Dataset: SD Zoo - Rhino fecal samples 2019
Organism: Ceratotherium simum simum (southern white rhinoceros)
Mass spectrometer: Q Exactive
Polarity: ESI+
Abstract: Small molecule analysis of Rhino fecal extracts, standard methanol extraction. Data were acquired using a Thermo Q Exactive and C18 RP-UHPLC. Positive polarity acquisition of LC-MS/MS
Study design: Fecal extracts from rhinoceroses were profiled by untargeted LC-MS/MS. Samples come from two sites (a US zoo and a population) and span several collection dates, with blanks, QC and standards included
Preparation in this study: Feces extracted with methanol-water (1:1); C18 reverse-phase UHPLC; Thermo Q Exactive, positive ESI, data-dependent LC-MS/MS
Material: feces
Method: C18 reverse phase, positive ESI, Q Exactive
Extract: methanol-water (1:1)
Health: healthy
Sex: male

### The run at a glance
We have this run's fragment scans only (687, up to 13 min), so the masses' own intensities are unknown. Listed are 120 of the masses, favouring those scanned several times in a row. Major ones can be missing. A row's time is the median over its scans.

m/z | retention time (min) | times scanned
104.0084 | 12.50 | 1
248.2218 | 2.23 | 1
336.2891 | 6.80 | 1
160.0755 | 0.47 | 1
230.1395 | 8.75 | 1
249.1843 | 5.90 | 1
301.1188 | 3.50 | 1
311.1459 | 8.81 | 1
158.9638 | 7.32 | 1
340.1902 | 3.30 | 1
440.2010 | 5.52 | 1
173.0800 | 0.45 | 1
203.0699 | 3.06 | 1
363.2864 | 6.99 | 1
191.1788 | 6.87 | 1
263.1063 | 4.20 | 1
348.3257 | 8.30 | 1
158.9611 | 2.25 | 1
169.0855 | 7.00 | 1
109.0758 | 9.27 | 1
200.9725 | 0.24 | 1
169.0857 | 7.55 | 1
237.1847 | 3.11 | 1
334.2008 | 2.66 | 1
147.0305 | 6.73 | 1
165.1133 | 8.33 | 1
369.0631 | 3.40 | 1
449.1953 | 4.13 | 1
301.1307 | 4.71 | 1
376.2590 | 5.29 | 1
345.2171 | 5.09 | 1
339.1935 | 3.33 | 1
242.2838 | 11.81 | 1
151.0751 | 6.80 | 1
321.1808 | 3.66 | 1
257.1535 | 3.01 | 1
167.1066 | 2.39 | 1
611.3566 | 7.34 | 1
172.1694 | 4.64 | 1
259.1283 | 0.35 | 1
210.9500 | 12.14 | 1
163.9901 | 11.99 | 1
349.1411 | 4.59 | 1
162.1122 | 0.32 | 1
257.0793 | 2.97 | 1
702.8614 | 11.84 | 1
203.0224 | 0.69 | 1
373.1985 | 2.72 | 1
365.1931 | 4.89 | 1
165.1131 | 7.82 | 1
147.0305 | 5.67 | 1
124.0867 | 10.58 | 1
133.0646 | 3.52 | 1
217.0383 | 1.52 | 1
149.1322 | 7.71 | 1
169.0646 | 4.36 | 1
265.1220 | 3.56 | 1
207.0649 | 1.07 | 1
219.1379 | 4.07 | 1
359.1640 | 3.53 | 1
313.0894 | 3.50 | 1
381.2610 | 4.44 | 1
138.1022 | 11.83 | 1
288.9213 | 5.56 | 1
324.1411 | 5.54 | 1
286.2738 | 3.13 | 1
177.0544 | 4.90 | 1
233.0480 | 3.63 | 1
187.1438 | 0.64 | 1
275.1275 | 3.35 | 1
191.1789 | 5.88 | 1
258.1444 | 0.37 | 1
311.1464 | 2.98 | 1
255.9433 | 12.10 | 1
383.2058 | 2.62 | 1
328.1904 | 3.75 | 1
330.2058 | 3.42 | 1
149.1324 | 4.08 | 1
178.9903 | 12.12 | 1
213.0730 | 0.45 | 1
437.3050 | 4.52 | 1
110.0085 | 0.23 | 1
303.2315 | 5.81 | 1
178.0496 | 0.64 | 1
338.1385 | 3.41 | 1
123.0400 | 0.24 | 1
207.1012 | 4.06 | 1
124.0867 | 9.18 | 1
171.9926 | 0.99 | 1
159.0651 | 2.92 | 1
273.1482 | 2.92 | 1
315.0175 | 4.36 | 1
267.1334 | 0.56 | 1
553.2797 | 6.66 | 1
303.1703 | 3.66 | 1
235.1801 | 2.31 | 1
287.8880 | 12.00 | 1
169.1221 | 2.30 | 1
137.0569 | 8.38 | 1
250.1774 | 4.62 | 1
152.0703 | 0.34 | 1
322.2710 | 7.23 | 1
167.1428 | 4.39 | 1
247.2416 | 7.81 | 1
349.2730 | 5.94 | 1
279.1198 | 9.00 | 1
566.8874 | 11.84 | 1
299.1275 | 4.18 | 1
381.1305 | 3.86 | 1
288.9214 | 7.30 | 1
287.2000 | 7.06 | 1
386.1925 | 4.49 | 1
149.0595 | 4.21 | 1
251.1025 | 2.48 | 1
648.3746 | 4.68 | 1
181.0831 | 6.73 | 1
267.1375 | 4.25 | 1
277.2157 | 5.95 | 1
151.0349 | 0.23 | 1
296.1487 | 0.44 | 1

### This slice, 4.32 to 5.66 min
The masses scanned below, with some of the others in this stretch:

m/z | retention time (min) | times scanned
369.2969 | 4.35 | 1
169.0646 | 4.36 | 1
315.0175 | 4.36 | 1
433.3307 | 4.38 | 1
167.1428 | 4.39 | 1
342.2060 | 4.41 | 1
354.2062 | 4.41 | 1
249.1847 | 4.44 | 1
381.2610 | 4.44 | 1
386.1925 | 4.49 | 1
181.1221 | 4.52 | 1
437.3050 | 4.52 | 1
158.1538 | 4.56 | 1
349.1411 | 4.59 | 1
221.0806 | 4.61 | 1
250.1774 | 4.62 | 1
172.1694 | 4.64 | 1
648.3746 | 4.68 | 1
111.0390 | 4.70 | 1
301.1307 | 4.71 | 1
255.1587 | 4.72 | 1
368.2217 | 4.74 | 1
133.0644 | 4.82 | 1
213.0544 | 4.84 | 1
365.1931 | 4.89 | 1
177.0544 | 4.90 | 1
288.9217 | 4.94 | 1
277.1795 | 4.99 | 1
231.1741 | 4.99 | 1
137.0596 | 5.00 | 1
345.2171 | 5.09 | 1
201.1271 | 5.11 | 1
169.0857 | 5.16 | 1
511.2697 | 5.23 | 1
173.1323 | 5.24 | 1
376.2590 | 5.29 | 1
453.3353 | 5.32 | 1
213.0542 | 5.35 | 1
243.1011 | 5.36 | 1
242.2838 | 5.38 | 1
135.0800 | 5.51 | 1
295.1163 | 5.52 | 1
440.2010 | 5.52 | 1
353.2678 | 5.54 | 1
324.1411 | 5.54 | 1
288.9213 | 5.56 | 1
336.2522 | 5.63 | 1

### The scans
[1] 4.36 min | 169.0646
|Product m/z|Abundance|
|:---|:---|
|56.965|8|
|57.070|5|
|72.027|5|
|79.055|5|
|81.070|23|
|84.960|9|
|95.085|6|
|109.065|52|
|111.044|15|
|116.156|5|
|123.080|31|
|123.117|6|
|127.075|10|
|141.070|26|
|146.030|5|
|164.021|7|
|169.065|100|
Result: Composition C12H9O+; not identified further. Possibly formed in the source.

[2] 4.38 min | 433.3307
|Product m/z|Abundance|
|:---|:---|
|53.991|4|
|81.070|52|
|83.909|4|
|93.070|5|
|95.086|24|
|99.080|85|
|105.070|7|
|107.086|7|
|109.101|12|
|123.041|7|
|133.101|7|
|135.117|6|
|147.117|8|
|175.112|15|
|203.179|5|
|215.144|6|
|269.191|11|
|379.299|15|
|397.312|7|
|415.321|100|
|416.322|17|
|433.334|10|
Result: Composition C27H45O4+; not identified further. Estimated probability 1.00.
Fragment ions:
81.070 C6H9+
93.070 C7H9+
95.086 C7H11+
99.080 C6H11O+
105.070 C8H9+
107.086 C8H11+
109.101 C8H13+
133.101 C10H13+
135.117 C10H15+
147.117 C11H15+
175.112 C12H15O+
203.179 C15H23+
379.299 C27H39O+ (loss of 3 H2O)
415.321 C27H43O3+ (loss of H2O)
433.334 C27H45O4+ precursor

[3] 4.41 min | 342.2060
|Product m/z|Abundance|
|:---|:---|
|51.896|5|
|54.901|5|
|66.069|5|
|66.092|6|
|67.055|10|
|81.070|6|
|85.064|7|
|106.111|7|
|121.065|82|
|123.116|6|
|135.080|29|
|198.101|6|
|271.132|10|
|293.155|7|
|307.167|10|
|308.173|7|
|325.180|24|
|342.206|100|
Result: Composition C21H28NO3+; not identified further. Estimated probability 0.97.
Fragment ions:
67.055 C5H7+
81.070 C6H9+
85.064 C5H9O+
121.065 C8H9O+
123.116 C9H15+
135.080 C9H11O+
271.132 C17H19O3+ (loss of C4H9N)
325.180 C21H25O3+ (loss of NH3)
342.206 C21H28NO3+ precursor

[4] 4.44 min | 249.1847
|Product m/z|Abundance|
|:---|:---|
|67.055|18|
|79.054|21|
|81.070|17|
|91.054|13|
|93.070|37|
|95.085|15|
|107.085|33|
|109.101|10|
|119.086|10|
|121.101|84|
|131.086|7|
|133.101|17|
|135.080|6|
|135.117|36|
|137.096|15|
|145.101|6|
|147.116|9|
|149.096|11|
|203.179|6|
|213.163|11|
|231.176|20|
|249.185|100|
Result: Composition C16H25O2+; not identified further. Estimated probability 1.00.
Fragment ions:
67.055 C5H7+ (loss of C11H18O2)
79.054 C6H7+ (loss of C10H18O2)
81.070 C6H9+ (loss of C10H16O2)
91.054 C7H7+ (loss of C9H18O2)
93.070 C7H9+ (loss of C9H16O2)
95.085 C7H11+ (loss of C9H14O2)
107.085 C8H11+ (loss of C8H14O2)
109.101 C8H13+ (loss of C8H12O2)
119.086 C9H11+ (loss of C7H14O2)
121.101 C9H13+ (loss of C7H12O2)
131.086 C10H11+ (loss of C6H14O2)
133.101 C10H13+ (loss of C6H12O2)
135.080 C9H11O+ (loss of C7H14O)
135.117 C10H15+ (loss of C6H10O2)
137.096 C9H13O+ (loss of C7H12O)
145.101 C11H13+ (loss of C5H12O2)
147.116 C11H15+ (loss of C5H10O2)
149.096 C10H13O+ (loss of C6H12O)
203.179 C15H23+ (loss of CH2O2)
213.163 C16H21+ (loss of 2 H2O)
249.185 C16H25O2+ precursor

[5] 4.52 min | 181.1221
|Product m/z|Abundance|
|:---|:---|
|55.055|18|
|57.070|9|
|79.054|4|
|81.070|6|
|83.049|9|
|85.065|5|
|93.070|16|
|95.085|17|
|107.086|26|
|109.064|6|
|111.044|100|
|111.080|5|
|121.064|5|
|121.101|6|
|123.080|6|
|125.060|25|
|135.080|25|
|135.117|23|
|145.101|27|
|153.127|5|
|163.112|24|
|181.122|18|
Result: Likely formula C11H16O2 ([M+H]+, ion C11H17O2+). Estimated probability 0.85.
Fragment ions:
55.055 C4H7+ (loss of C7H10O2)
57.070 C4H9+ (loss of C7H8O2)
79.054 C6H7+ (loss of C5H10O2)
81.070 C6H9+ (loss of C5H8O2)
83.049 C5H7O+ (loss of C6H10O)
85.065 C5H9O+ (loss of C6H8O)
93.070 C7H9+ (loss of C4H8O2)
95.085 C7H11+ (loss of C4H6O2)
107.086 C8H11+ (loss of C3H6O2)
109.064 C7H9O+ (loss of C4H8O)
111.044 C6H7O2+ (loss of C5H10)
111.080 C7H11O+ (loss of C4H6O)
121.064 C8H9O+ (loss of C3H8O)
121.101 C9H13+ (loss of C2H4O2)
123.080 C8H11O+ (loss of C3H6O)
125.060 C7H9O2+ (loss of C4H8)
135.080 C9H11O+ (loss of C2H6O)
135.117 C10H15+ (loss of CH2O2)
145.101 C11H13+ (loss of 2 H2O)
153.127 C10H17O+ (loss of CO)
163.112 C11H15O+ (loss of H2O)
181.122 C11H17O2+ precursor

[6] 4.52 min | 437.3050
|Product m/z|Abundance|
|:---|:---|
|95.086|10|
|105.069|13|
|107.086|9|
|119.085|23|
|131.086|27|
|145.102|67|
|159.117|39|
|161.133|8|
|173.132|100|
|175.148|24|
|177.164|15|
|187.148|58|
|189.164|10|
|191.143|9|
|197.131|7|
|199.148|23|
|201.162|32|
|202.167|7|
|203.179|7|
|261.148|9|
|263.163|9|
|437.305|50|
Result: Composition C29H41O3+; not identified further. Estimated probability 1.00.
Fragment ions:
95.086 C7H11+
105.069 C8H9+
107.086 C8H11+
119.085 C9H11+
131.086 C10H11+
145.102 C11H13+
159.117 C12H15+
161.133 C12H17+
173.132 C13H17+
175.148 C13H19+
177.164 C13H21+
187.148 C14H19+
189.164 C14H21+
191.143 C13H19O+
199.148 C15H19+
203.179 C15H23+
261.148 C16H21O3+ (loss of C13H20)
263.163 C16H23O3+ (loss of C13H18)
437.305 C29H41O3+ precursor

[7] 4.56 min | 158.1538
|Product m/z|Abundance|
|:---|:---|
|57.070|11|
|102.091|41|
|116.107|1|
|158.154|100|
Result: Likely formula C9H19NO ([M+H]+, ion C9H20NO+). Estimated probability 0.98.
Fragment ions:
57.070 C4H9+ (loss of C5H11NO)
102.091 C5H12NO+ (loss of C4H8)
158.154 C9H20NO+ precursor

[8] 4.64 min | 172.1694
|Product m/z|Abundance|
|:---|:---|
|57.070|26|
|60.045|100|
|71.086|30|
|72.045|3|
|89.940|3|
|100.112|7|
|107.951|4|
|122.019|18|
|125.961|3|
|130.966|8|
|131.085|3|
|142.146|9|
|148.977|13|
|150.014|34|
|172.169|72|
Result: Likely formula C10H21NO ([M+H]+, ion C10H22NO+). Estimated probability 0.98.
Fragment ions:
57.070 C4H9+ (loss of C6H13NO)
60.045 C2H6NO+ (loss of C8H16)
71.086 C5H11+ (loss of C5H11NO)
100.112 C6H14N+ (loss of C4H8O)
172.169 C10H22NO+ precursor
Possible structures for C10H21NO [M+H]+ (probability):
N-octan-3-ylacetamide, CCCCCC(CC)NC(C)=O 10%
not listed 90%

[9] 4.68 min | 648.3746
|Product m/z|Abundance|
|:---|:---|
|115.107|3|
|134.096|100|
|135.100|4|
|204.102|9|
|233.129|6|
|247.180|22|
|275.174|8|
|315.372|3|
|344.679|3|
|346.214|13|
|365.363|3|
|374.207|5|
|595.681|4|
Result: Tentatively Nummularine A, CCC(C)C1NC(=O)C2C(CCN2C(=O)C(CC(C)C)NC(=O)C(Cc2ccccc2)NC)Oc2ccc(OC)c(c2)C=CNC1=O or a related isomer (C36H49N5O6, [M+H]+). Estimated probability 0.52. Likely class: Carboxylic acids and derivatives.
Fragment ions:
134.096 C9H12N+
204.102 C12H14NO2+
233.129 C13H17N2O2+
247.180 C15H23N2O+
275.174 C16H23N2O2+
346.214 C21H30O4+•
374.207 C20H28N3O4+
Possible structures for C36H49N5O6 [M+H]+ (probability):
Nummularine A, CCC(C)C1NC(=O)C2C(CCN2C(=O)C(CC(C)C)NC(=O)C(Cc2ccccc2)NC)Oc2ccc(OC)c(c2)C=CNC1=O 6%
CCC(C)C1NC(=O)C2C(CCN2C(=O)C(NC(=O)C(Cc2ccccc2)NC)C(C)CC)Oc2ccc(OC)c(c2)C=CNC1=O 6%
not listed 88%

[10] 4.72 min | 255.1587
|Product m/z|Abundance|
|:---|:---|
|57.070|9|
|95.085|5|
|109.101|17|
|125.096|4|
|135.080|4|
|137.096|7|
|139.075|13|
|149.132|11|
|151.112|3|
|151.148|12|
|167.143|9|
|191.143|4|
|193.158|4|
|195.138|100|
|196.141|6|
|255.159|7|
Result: Composition C14H23O4+; not identified further. Estimated probability 0.99.
Fragment ions:
57.070 C4H9+ (loss of C10H14O4)
95.085 C7H11+ (loss of C7H12O4)
109.101 C8H13+ (loss of C6H10O4)
125.096 C8H13O+ (loss of C6H10O3)
135.080 C9H11O+ (loss of C5H12O3)
137.096 C9H13O+ (loss of C5H10O3)
139.075 C8H11O2+ (loss of C6H12O2)
149.132 C11H17+ (loss of C3H6O4)
151.148 C11H19+ (loss of C3H4O4)
167.143 C11H19O+ (loss of C3H4O3)
191.143 C13H19O+ (loss of CH2O2 + H2O)
193.158 C13H21O+ (loss of CH2O3)
195.138 C12H19O2+ (loss of C2H4O2)
255.159 C14H23O4+ precursor

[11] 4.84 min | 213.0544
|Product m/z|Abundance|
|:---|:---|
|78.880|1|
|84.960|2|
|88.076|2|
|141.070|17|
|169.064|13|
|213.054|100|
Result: [M+H]+ of C13H8O3, probably urolithin B, O=c1oc2cc(O)ccc2c2ccccc12. Estimated probability 0.85. Likely class: Coumarins and derivatives.
Fragment ions:
141.070 C11H9+ (loss of C2O3)
169.064 C12H9O+ (loss of CO2)
213.054 C13H9O3+ precursor
Possible structures for C13H8O3 [M+H]+ (probability):
urolithin B, O=c1oc2cc(O)ccc2c2ccccc12 85%
not listed 15%

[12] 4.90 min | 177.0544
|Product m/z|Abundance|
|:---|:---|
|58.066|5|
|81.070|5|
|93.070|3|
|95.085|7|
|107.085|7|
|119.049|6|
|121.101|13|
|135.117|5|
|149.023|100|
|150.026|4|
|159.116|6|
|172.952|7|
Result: Composition C10H9O3+; not identified further. Estimated probability 0.96.
Fragment ions:
119.049 C8H7O+ (loss of C2H2O2)
149.023 C8H5O3+ (loss of C2H4)
Possible structures for C10H10O4 [M+H-H2O]+ (probability):
Monoethyl phthalate, CCOC(=O)c1ccccc1C(=O)O 19%
not listed 81%

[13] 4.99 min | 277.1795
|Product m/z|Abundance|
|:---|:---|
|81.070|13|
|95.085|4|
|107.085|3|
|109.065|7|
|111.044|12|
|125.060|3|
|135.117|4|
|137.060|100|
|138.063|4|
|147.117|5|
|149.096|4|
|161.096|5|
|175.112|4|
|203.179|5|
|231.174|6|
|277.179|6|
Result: Composition C17H25O3+; not identified further. Estimated probability 1.00.
Fragment ions:
81.070 C6H9+ (loss of C11H16O3)
109.065 C7H9O+ (loss of C10H16O2)
111.044 C6H7O2+ (loss of C11H18O)
137.060 C8H9O2+ (loss of C9H16O)
147.117 C11H15+ (loss of C6H10O3)
161.096 C11H13O+ (loss of C6H12O2)
175.112 C12H15O+ (loss of C5H10O2)
203.179 C15H23+ (loss of C2H2O3)
231.174 C16H23O+ (loss of CH2O2)
277.179 C17H25O3+ precursor

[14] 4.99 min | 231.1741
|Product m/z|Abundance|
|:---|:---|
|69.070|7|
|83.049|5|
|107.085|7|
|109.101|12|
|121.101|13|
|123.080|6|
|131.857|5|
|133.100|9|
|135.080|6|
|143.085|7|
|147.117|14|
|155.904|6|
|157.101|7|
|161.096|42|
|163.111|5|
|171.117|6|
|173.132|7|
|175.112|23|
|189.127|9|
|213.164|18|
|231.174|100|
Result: Composition C16H23O+; not identified further. Estimated probability 1.00.
Fragment ions:
69.070 C5H9+ (loss of C11H14O)
83.049 C5H7O+ (loss of C11H16)
107.085 C8H11+ (loss of C8H12O)
109.101 C8H13+ (loss of C8H10O)
121.101 C9H13+ (loss of C7H10O)
123.080 C8H11O+ (loss of C8H12)
133.100 C10H13+ (loss of C6H10O)
135.080 C9H11O+ (loss of C7H12)
143.085 C11H11+ (loss of C5H12O)
147.117 C11H15+ (loss of C5H8O)
157.101 C12H13+ (loss of C4H10O)
161.096 C11H13O+ (loss of C5H10)
163.111 C11H15O+ (loss of C5H8)
171.117 C13H15+ (loss of C3H8O)
173.132 C13H17+ (loss of C3H6O)
175.112 C12H15O+ (loss of C4H8)
189.127 C13H17O+ (loss of C3H6)
213.164 C16H21+ (loss of H2O)
231.174 C16H23O+ precursor

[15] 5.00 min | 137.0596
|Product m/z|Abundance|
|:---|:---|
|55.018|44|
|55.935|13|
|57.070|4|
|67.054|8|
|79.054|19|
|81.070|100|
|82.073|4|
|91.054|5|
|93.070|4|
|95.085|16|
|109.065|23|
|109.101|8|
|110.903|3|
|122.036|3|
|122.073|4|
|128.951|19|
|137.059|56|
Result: Composition C8H9O2+; not identified further. Estimated probability 1.00.
Fragment ions:
55.018 C3H3O+ (loss of C5H6O)
67.054 C5H7+ (loss of C3H2O2)
79.054 C6H7+ (loss of C2H2O2)
81.070 C6H9+ (loss of C2O2)
91.054 C7H7+ (loss of CH2O2)
109.065 C7H9O+ (loss of CO)
137.059 C8H9O2+ precursor

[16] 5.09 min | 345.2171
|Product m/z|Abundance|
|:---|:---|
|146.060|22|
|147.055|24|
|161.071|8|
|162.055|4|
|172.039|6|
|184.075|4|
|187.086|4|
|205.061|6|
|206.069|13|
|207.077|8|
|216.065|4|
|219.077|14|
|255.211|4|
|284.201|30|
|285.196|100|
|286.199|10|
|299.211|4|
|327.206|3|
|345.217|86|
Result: Likely formula C20H28N2O3 ([M+H]+, ion C20H29N2O3+). Estimated probability 0.86.
Fragment ions:
146.060 C9H8NO+ (loss of C11H21NO2)
147.055 C8H7N2O+ (loss of C12H22O2)
161.071 C9H9N2O+ (loss of C11H20O2)
172.039 C10H6NO2+ (loss of C10H23NO)
205.061 C10H9N2O3+ (loss of C10H20)
206.069 C10H10N2O3+•
207.077 C10H11N2O3+ (loss of C10H18)
219.077 C11H11N2O3+ (loss of C9H18)
284.201 C19H26NO+ (loss of CH3NO2)
285.196 C18H25N2O+ (loss of C2H4O2)
345.217 C20H29N2O3+ precursor

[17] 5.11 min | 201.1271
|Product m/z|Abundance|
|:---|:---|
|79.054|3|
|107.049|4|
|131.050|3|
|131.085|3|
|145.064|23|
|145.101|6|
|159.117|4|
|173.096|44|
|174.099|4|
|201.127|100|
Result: Composition C14H17O+; not identified further. Estimated probability 1.00.
Fragment ions:
79.054 C6H7+ (loss of C8H10O)
107.049 C7H7O+ (loss of C7H10)
131.050 C9H7O+ (loss of C5H10)
131.085 C10H11+ (loss of C4H6O)
145.064 C10H9O+ (loss of C4H8)
145.101 C11H13+ (loss of C3H4O)
159.117 C12H15+ (loss of C2H2O)
173.096 C12H13O+ (loss of C2H4)
201.127 C14H17O+ precursor
Possible structures for C14H18O2 [M+H-H2O]+ (probability):
3-(4-ethoxyphenyl)cyclohex-2-en-1-ol, CCOc1ccc(C2=CC(O)CCC2)cc1 9%
cyclopenten-1-yl-(4-ethoxyphenyl)methanol, CCOc1ccc(C(O)C2=CCCC2)cc1 5%
6-(4-ethoxyphenyl)bicyclo[3.1.0]hexan-6-ol, CCOc1ccc(C2(O)C3CCCC32)cc1 3%
1-(4-ethoxyphenyl)cyclohex-2-en-1-ol, CCOc1ccc(C2(O)C=CCCC2)cc1 3%
not listed 80%

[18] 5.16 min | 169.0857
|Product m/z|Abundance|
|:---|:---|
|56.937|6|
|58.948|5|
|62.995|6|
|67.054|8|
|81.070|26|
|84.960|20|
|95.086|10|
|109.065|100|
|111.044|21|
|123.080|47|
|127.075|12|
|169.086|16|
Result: Likely formula C9H12O3 ([M+H]+, ion C9H13O3+). Estimated probability 0.87.
Fragment ions:
67.054 C5H7+ (loss of C4H6O3)
81.070 C6H9+ (loss of C3H4O3)
95.086 C7H11+ (loss of C2H2O3)
109.065 C7H9O+ (loss of C2H4O2)
111.044 C6H7O2+ (loss of C3H6O)
123.080 C8H11O+ (loss of CH2O2)
127.075 C7H11O2+ (loss of C2H2O)
169.086 C9H13O3+ precursor
Possible structures for C9H12O3 [M+H]+ (probability):
3-methyl-2-(3-oxobutyl)-2H-furan-5-one, CC(=O)CCC1OC(=O)C=C1C 18%
3,5-dimethyl-5-(2-oxopropyl)furan-2-one, CC(=O)CC1(C)C=C(C)C(=O)O1 14%
CC(=O)CCC1=C(C)COC1=O (in silico) 7%
CC(=O)CC1OC(=O)C(C)=C1C (in silico) 3%
not listed 58%

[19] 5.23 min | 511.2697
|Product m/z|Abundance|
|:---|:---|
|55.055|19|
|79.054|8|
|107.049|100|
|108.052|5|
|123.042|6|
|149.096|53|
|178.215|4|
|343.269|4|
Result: Fragments with one fitting formula: 149.096 C10H13O+, 107.049 C7H7O+, 79.054 C6H7+. Formula: undetermined. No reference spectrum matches.

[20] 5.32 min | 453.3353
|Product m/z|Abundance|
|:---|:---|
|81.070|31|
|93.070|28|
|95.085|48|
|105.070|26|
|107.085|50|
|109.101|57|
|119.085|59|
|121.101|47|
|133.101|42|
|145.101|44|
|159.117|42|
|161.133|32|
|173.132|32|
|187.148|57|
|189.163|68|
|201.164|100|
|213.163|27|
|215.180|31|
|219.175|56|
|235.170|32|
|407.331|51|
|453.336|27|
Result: Composition C30H45O3+; not identified further. Estimated probability 1.00. Likely class: Prenol lipids.
Fragment ions:
81.070 C6H9+
93.070 C7H9+
95.085 C7H11+
105.070 C8H9+
107.085 C8H11+
109.101 C8H13+
119.085 C9H11+
121.101 C9H13+
133.101 C10H13+
145.101 C11H13+
159.117 C12H15+
161.133 C12H17+
173.132 C13H17+
187.148 C14H19+
189.163 C14H21+
201.164 C15H21+
213.163 C16H21+
219.175 C15H23O+
235.170 C15H23O2+
407.331 C29H43O+ (loss of CH2O2)
453.336 C30H45O3+ precursor

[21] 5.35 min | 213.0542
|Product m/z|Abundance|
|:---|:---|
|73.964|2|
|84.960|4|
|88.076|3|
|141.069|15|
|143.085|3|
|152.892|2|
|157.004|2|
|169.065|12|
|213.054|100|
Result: Tentatively urolithin B, O=c1oc2cc(O)ccc2c2ccccc12 (C13H8O3, [M+H]+). This spectrum alone may not be enough to confirm it. Estimated probability 0.58.
Fragment ions:
141.069 C11H9+ (loss of C2O3)
169.065 C12H9O+ (loss of CO2)
213.054 C13H9O3+ precursor
Possible structures for C13H8O3 [M+H]+ (probability):
urolithin B, O=c1oc2cc(O)ccc2c2ccccc12 58%
not listed 42%

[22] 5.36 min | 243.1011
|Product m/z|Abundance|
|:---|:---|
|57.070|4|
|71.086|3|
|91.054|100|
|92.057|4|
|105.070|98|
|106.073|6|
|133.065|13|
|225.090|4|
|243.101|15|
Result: Composition C15H15O3+; not identified further. Estimated probability 1.00. Likely class: Linear 1,3-diarylpropanoids.
Fragment ions:
57.070 C4H9+ (loss of C11H6O3)
91.054 C7H7+ (loss of C8H8O3)
105.070 C8H9+ (loss of C7H6O3)
133.065 C9H9O+ (loss of C6H6O2)
243.101 C15H15O3+ precursor

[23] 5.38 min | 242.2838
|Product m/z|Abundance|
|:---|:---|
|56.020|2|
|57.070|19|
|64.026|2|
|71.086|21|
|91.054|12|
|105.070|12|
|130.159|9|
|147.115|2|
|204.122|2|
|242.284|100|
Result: Composition C16H36N+; not identified further. Estimated probability 1.00. Likely class: Organonitrogen compounds.
Fragment ions:
57.070 C4H9+ (loss of C12H27N)
71.086 C5H11+ (loss of C11H25N)
130.159 C8H20N+ (loss of C8H16)
242.284 C16H36N+ precursor

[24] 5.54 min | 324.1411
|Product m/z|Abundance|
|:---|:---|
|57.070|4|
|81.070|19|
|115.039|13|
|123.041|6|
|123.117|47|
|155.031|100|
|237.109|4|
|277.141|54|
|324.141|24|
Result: Likely formula C14H23NO6 ([M+Na]+, ion C14H23NNaO6+). Estimated probability 0.96. Likely class: Fatty Acyls.
Fragment ions:
57.070 C4H9+
81.070 C6H9+
115.039 C5H7O3+
123.041 C5H8NaO2+
123.117 C9H15+
155.031 C5H8NaO4+ (loss of C9H15NO2)
237.109 C11H18NaO4+ (loss of C3H5NO2)
324.141 C14H23NNaO6+ precursor

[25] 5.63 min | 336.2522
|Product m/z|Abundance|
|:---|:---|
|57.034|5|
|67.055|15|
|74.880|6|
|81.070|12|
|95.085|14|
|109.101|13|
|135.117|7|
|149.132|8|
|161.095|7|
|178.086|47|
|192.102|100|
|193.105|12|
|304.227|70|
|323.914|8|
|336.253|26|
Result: Ion formula probably C20H34NO3+. This scan alone may not settle the call. Estimated probability 0.71.
Fragment ions:
57.034 C3H5O+
67.055 C5H7+
81.070 C6H9+
95.085 C7H11+
109.101 C8H13+
135.117 C10H15+
149.132 C11H17+ (loss of C9H17NO3)
178.086 C10H12NO2+ (loss of C10H22O)
192.102 C11H14NO2+ (loss of C9H20O)
304.227 C19H30NO2+ (loss of CH4O)
336.253 C20H34NO3+ precursor
Possible structures for C20H33NO3 [M+H]+ (probability):
CCCCCCCCC1CCC(OC)c2[nH]c(C)c(OC)c(=O)c21 12%
CCCCCCCCC1CCCc2c1c(=O)c(OC)c(C)n2OC 6%
not listed 82%

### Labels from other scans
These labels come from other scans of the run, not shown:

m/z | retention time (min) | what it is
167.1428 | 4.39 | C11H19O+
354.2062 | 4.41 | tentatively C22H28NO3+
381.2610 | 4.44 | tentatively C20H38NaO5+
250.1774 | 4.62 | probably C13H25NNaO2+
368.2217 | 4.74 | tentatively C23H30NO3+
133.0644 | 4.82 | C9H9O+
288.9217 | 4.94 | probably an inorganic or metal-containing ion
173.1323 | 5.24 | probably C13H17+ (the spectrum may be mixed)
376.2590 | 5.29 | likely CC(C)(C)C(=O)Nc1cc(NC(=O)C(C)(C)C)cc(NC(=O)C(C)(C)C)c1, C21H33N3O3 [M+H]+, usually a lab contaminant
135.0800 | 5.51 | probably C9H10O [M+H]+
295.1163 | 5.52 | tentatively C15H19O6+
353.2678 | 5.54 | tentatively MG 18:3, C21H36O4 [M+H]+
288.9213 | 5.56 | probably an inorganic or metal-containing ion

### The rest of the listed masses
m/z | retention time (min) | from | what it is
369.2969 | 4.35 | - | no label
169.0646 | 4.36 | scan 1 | probably C12H9O+
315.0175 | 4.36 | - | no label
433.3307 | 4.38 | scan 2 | C27H45O4+
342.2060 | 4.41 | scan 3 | C21H28NO3+
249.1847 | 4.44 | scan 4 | C16H25O2+
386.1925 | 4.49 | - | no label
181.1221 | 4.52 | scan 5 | probably C11H16O2 [M+H]+
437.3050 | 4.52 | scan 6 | C29H41O3+
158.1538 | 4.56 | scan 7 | probably C9H19NO [M+H]+
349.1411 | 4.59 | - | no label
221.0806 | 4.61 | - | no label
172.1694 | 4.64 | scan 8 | probably C10H21NO [M+H]+
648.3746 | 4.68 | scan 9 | tentatively Nummularine A or an isomer, C36H49N5O6 [M+H]+
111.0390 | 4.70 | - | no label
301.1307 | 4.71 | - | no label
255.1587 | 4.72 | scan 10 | C14H23O4+
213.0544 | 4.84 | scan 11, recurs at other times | likely urolithin B, C13H8O3 [M+H]+ (perhaps background, or a peak's tail)
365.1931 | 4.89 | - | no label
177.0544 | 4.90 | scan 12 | C10H9O3+
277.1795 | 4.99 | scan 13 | C17H25O3+
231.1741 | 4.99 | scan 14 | C16H23O+
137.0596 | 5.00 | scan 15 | C8H9O2+
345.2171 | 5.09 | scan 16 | probably C20H28N2O3 [M+H]+
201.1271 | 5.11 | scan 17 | C14H17O+
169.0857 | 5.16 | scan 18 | probably C9H12O3 [M+H]+
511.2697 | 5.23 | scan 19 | no label
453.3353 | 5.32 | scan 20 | C30H45O3+
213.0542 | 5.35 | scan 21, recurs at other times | tentatively urolithin B, C13H8O3 [M+H]+ (perhaps background, or a peak's tail)
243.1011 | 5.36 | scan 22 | C15H15O3+
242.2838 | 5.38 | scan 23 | C16H36N+
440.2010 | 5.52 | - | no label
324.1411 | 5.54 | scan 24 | probably C14H23NO6 [M+Na]+
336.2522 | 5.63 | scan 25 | tentatively C20H34NO3+